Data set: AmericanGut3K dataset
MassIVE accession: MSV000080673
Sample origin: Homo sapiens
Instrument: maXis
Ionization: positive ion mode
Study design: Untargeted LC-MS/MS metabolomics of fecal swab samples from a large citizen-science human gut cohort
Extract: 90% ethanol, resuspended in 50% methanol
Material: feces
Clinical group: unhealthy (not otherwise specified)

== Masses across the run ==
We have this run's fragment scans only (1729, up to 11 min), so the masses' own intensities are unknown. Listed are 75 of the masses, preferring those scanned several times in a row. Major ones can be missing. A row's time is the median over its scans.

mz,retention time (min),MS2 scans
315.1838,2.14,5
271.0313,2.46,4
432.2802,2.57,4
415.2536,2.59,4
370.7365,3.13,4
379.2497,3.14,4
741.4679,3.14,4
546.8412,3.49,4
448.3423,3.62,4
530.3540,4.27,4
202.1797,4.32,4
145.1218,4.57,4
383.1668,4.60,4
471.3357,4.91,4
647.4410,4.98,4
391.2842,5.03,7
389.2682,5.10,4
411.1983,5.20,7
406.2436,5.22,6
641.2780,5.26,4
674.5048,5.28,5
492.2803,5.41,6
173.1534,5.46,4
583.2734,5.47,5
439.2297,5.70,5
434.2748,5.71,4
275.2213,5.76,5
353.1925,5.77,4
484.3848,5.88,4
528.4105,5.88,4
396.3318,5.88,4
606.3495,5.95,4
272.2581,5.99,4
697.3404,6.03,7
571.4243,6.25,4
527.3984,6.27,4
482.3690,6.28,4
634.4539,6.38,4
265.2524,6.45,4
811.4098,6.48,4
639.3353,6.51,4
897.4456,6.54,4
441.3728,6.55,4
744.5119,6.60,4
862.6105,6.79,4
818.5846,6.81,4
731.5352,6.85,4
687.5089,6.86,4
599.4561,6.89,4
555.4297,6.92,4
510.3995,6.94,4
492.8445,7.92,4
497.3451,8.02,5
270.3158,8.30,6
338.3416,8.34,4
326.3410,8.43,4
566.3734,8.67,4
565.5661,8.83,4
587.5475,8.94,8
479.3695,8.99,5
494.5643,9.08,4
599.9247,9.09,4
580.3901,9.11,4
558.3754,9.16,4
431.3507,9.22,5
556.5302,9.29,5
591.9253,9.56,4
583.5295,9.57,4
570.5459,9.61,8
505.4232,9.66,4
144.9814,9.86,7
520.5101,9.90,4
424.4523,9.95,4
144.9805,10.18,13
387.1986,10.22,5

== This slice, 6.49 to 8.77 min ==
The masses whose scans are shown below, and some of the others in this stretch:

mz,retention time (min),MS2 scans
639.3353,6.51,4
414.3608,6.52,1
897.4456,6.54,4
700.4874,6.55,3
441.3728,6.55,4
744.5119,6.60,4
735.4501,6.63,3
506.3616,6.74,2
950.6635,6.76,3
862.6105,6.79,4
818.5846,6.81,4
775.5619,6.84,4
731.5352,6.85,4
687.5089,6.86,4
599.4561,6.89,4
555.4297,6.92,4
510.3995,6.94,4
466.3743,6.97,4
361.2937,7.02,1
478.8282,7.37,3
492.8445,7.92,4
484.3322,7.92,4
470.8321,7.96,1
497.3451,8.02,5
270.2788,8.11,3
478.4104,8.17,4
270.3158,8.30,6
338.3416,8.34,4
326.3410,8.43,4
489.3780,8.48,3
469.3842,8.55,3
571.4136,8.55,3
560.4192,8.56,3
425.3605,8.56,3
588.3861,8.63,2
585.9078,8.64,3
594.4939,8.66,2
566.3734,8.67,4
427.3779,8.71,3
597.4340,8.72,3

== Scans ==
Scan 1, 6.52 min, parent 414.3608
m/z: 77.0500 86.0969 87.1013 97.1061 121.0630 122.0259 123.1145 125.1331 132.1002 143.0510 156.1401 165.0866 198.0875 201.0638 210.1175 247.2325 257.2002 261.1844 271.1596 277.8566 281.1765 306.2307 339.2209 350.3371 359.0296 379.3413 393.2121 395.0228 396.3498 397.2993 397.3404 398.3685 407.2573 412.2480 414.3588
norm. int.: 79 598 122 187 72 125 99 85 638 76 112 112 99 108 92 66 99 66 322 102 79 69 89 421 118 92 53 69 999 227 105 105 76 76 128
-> Precursor loses H2O to 396.3498. Low-mass fragments fit 125.1331 C9H17+, 86.0969 C5H12N+. Possible markers: 86.0969 (leucine or isoleucine immonium).

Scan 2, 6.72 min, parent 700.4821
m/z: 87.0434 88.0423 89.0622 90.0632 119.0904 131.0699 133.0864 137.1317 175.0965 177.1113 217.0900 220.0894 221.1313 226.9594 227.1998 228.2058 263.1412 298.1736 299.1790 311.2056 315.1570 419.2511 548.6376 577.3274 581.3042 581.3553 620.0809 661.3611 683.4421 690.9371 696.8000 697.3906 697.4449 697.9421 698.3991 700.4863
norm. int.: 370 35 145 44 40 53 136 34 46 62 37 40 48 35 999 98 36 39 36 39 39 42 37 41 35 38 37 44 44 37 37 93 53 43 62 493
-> [M+NH4]+ of C34H66O13; a weak lead is CCCCCCCCCCCC(=O)OCCOCCOCCOCCOCCOCCOCCOCCOCCOCCOC(C)=O or something close to it. A better scan would help confirm this. Estimated probability 0.69.
Peak formulas, by exact mass:
- 700.4863 C34H70NO13+ precursor
- 227.1998 C14H27O2+
- 221.1313 C17H17+
- 175.0965 C8H15O4+
- 133.0864 C6H13O3+
- 131.0699 C6H11O3+
- 87.0434 C4H7O2+

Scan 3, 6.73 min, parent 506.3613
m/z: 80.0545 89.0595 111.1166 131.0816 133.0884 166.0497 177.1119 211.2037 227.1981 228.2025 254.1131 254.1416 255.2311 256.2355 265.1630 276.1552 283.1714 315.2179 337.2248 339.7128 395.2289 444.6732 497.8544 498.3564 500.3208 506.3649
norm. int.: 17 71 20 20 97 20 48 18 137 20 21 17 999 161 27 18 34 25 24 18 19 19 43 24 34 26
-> Ion formula probably C26H53NO6P+. This ion alone may not settle the call. Estimated probability 0.50.
Peak formulas, by exact mass:
- 506.3649 C26H53NO6P+ precursor
- 255.2311 C16H31O2+

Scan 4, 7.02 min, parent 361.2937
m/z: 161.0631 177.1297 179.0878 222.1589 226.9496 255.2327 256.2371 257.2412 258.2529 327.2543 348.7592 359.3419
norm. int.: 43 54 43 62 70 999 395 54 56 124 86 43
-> Ion C20H41O5+, likely [M+H]+ of C20H40O5; structure open. Estimated probability 0.79.
Peak formulas, by exact mass:
- 327.2543 C19H35O4+
- 255.2327 C16H31O2+
Structure candidates for C20H40O5 [M+H]+, most likely first:
- 2-[2-(2-hydroxyethoxy)ethoxy]ethyl tetradecanoate, CCCCCCCCCCCCCC(=O)OCCOCCOCCO, p=0.46
- not listed, p=0.54

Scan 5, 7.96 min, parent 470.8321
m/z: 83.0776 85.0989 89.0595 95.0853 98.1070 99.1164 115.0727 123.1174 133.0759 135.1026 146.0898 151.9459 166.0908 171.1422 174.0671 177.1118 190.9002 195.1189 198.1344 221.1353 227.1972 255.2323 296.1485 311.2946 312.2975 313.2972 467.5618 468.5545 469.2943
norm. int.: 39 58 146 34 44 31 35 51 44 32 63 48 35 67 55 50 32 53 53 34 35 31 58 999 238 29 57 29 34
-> Low-mass fragments fit 123.1174 C9H15+, 89.0595 C4H9O2+.

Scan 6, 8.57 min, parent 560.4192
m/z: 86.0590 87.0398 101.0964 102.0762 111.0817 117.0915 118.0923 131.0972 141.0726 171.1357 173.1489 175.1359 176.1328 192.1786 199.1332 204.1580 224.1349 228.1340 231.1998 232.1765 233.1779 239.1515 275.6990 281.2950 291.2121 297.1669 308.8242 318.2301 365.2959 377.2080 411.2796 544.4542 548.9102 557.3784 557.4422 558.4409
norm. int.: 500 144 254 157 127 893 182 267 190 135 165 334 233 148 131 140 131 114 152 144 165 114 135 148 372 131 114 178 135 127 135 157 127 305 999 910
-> Low-mass fragments fit 117.0915 C6H13O2+, 101.0964 C6H13O+, 86.0590 C4H8NO+.

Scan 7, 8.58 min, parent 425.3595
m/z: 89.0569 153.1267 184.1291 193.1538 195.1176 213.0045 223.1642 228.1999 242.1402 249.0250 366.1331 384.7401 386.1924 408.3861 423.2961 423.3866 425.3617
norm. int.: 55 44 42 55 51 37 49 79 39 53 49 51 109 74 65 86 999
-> Ion formula probably C26H49O4+. A better scan would help confirm this.

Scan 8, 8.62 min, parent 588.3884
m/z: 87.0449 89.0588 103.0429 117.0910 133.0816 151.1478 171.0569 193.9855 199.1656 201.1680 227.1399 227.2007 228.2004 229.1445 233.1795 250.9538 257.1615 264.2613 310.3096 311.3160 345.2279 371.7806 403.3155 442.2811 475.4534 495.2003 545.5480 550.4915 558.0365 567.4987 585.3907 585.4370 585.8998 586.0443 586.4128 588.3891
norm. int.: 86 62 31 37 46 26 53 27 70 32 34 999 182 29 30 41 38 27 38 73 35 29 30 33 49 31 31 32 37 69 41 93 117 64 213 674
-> Low-mass fragments fit 89.0588 C4H9O2+, 87.0449 C4H7O2+.

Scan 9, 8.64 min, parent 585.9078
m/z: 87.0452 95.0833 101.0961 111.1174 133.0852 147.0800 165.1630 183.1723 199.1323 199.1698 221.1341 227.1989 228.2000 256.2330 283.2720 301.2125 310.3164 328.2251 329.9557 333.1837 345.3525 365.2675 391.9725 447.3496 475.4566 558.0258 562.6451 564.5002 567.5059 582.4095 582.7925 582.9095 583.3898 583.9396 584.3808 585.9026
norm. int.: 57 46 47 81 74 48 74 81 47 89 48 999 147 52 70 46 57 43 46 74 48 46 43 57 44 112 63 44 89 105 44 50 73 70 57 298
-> Low-mass fragments fit 165.1630 C12H21+, 111.1174 C8H15+.

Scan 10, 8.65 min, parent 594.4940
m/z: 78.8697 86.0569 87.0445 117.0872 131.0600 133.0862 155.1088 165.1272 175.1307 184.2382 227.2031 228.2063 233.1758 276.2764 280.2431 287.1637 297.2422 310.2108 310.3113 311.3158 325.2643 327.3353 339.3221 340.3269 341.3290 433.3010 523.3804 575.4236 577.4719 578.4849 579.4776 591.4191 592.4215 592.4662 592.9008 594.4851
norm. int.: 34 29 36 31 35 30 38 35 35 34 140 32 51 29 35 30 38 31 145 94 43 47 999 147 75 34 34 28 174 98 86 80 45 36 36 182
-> Ion formula probably C32H68NO8+. This ion alone may not settle the call.

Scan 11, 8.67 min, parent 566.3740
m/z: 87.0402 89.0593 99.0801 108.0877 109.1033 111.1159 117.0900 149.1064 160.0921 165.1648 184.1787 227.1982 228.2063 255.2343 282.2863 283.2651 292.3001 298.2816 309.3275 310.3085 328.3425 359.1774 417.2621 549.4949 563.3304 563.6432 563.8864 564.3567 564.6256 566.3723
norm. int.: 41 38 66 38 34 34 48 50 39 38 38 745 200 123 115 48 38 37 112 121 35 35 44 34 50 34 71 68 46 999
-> Low-mass fragments fit 149.1064 C9H13N2+, 89.0593 C4H9O2+.

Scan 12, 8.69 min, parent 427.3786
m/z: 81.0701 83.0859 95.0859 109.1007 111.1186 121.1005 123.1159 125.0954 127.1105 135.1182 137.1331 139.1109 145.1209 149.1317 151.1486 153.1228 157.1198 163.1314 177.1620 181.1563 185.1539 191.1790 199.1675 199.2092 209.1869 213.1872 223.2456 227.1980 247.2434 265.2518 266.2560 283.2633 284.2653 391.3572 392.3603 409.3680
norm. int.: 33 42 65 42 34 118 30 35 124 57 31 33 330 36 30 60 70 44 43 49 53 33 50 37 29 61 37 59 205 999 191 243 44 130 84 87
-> Ion formula C26H51O4+; adduct and structure open. A better scan would help confirm this. Estimated probability 0.91.
Peak formulas, by exact mass:
- 409.3680 C26H49O3+ (loss of H2O)
- 391.3572 C26H47O2+ (loss of 2 H2O)
- 283.2633 C18H35O2+
- 265.2518 C18H33O+
- 185.1539 C11H21O2+
- 127.1105 C8H15O+
- 121.1005 C9H13+
- 109.1007 C8H13+
- 95.0859 C7H11+
- 83.0859 C6H11+

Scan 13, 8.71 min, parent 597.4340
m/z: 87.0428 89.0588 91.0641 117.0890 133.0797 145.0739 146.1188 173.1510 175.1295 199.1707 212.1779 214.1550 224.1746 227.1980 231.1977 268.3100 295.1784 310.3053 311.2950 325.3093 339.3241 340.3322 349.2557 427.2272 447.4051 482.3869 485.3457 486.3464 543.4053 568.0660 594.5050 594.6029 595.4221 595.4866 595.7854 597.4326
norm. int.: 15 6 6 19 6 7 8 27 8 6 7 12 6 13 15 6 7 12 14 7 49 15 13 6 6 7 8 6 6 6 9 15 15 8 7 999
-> Ion formula probably C32H62NaO8+. This ion alone may not settle the call.

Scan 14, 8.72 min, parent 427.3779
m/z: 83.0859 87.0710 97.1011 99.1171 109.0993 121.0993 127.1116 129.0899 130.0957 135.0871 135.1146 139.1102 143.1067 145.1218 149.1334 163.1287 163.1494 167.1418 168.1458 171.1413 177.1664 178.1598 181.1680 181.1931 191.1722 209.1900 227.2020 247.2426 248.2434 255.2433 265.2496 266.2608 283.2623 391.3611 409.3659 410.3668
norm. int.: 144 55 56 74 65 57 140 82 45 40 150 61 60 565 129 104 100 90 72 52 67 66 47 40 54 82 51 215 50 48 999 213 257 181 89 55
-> Ion formula C26H51O4+; adduct and structure open. A better scan would help confirm this.

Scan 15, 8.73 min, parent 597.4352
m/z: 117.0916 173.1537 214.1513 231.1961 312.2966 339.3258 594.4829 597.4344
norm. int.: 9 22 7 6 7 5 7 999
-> Ion formula probably C32H62NaO8+. This ion alone may not settle the call. Estimated probability 0.83.
Peak formulas, by exact mass:
- 597.4344 C32H62NaO8+ precursor
- 339.3258 C22H43O2+
- 231.1961 C13H27O3+
- 173.1537 C10H21O2+
- 117.0916 C6H13O2+

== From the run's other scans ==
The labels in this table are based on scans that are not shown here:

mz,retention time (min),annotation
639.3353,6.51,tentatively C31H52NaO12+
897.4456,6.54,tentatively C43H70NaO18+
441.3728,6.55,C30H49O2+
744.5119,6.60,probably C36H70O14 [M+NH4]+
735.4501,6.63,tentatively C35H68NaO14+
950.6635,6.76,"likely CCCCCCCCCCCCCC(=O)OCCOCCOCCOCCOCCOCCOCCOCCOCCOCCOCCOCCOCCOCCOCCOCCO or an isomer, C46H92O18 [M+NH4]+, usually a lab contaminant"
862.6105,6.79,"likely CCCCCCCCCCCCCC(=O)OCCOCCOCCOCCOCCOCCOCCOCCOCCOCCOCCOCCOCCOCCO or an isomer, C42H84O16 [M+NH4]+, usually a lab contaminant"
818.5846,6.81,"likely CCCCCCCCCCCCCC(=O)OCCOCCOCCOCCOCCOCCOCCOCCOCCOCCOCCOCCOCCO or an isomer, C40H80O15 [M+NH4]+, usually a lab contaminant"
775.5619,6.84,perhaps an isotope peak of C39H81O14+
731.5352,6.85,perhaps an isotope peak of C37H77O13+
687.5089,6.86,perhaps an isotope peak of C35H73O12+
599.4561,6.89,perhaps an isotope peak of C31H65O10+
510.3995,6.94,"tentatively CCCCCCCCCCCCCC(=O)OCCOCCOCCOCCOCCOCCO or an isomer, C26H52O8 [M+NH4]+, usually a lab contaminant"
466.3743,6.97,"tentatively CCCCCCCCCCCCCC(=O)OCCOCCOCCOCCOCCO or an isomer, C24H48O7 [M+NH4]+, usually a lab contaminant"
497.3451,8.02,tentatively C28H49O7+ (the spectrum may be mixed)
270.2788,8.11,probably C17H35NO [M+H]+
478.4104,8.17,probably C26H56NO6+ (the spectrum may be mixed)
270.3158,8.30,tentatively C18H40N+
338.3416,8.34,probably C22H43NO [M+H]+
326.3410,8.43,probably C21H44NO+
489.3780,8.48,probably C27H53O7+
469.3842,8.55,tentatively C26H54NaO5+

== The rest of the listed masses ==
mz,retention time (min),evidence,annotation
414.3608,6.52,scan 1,no label
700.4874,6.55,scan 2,"tentatively CCCCCCCCCCCC(=O)OCCOCCOCCOCCOCCOCCOCCOCCOCCOCCOC(C)=O or an isomer, C34H66O13 [M+NH4]+, usually a lab contaminant"
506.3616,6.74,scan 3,tentatively C26H53NO6P+
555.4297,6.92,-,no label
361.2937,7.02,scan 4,probably C20H40O5 [M+H]+
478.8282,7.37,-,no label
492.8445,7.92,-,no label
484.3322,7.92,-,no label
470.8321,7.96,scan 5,no label
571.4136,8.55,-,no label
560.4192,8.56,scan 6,no label
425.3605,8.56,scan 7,tentatively C26H49O4+
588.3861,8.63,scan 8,no label
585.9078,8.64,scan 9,no label
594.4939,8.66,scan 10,tentatively C32H68NO8+
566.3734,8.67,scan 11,no label
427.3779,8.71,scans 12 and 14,probably C26H51O4+
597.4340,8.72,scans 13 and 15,tentatively C32H62NaO8+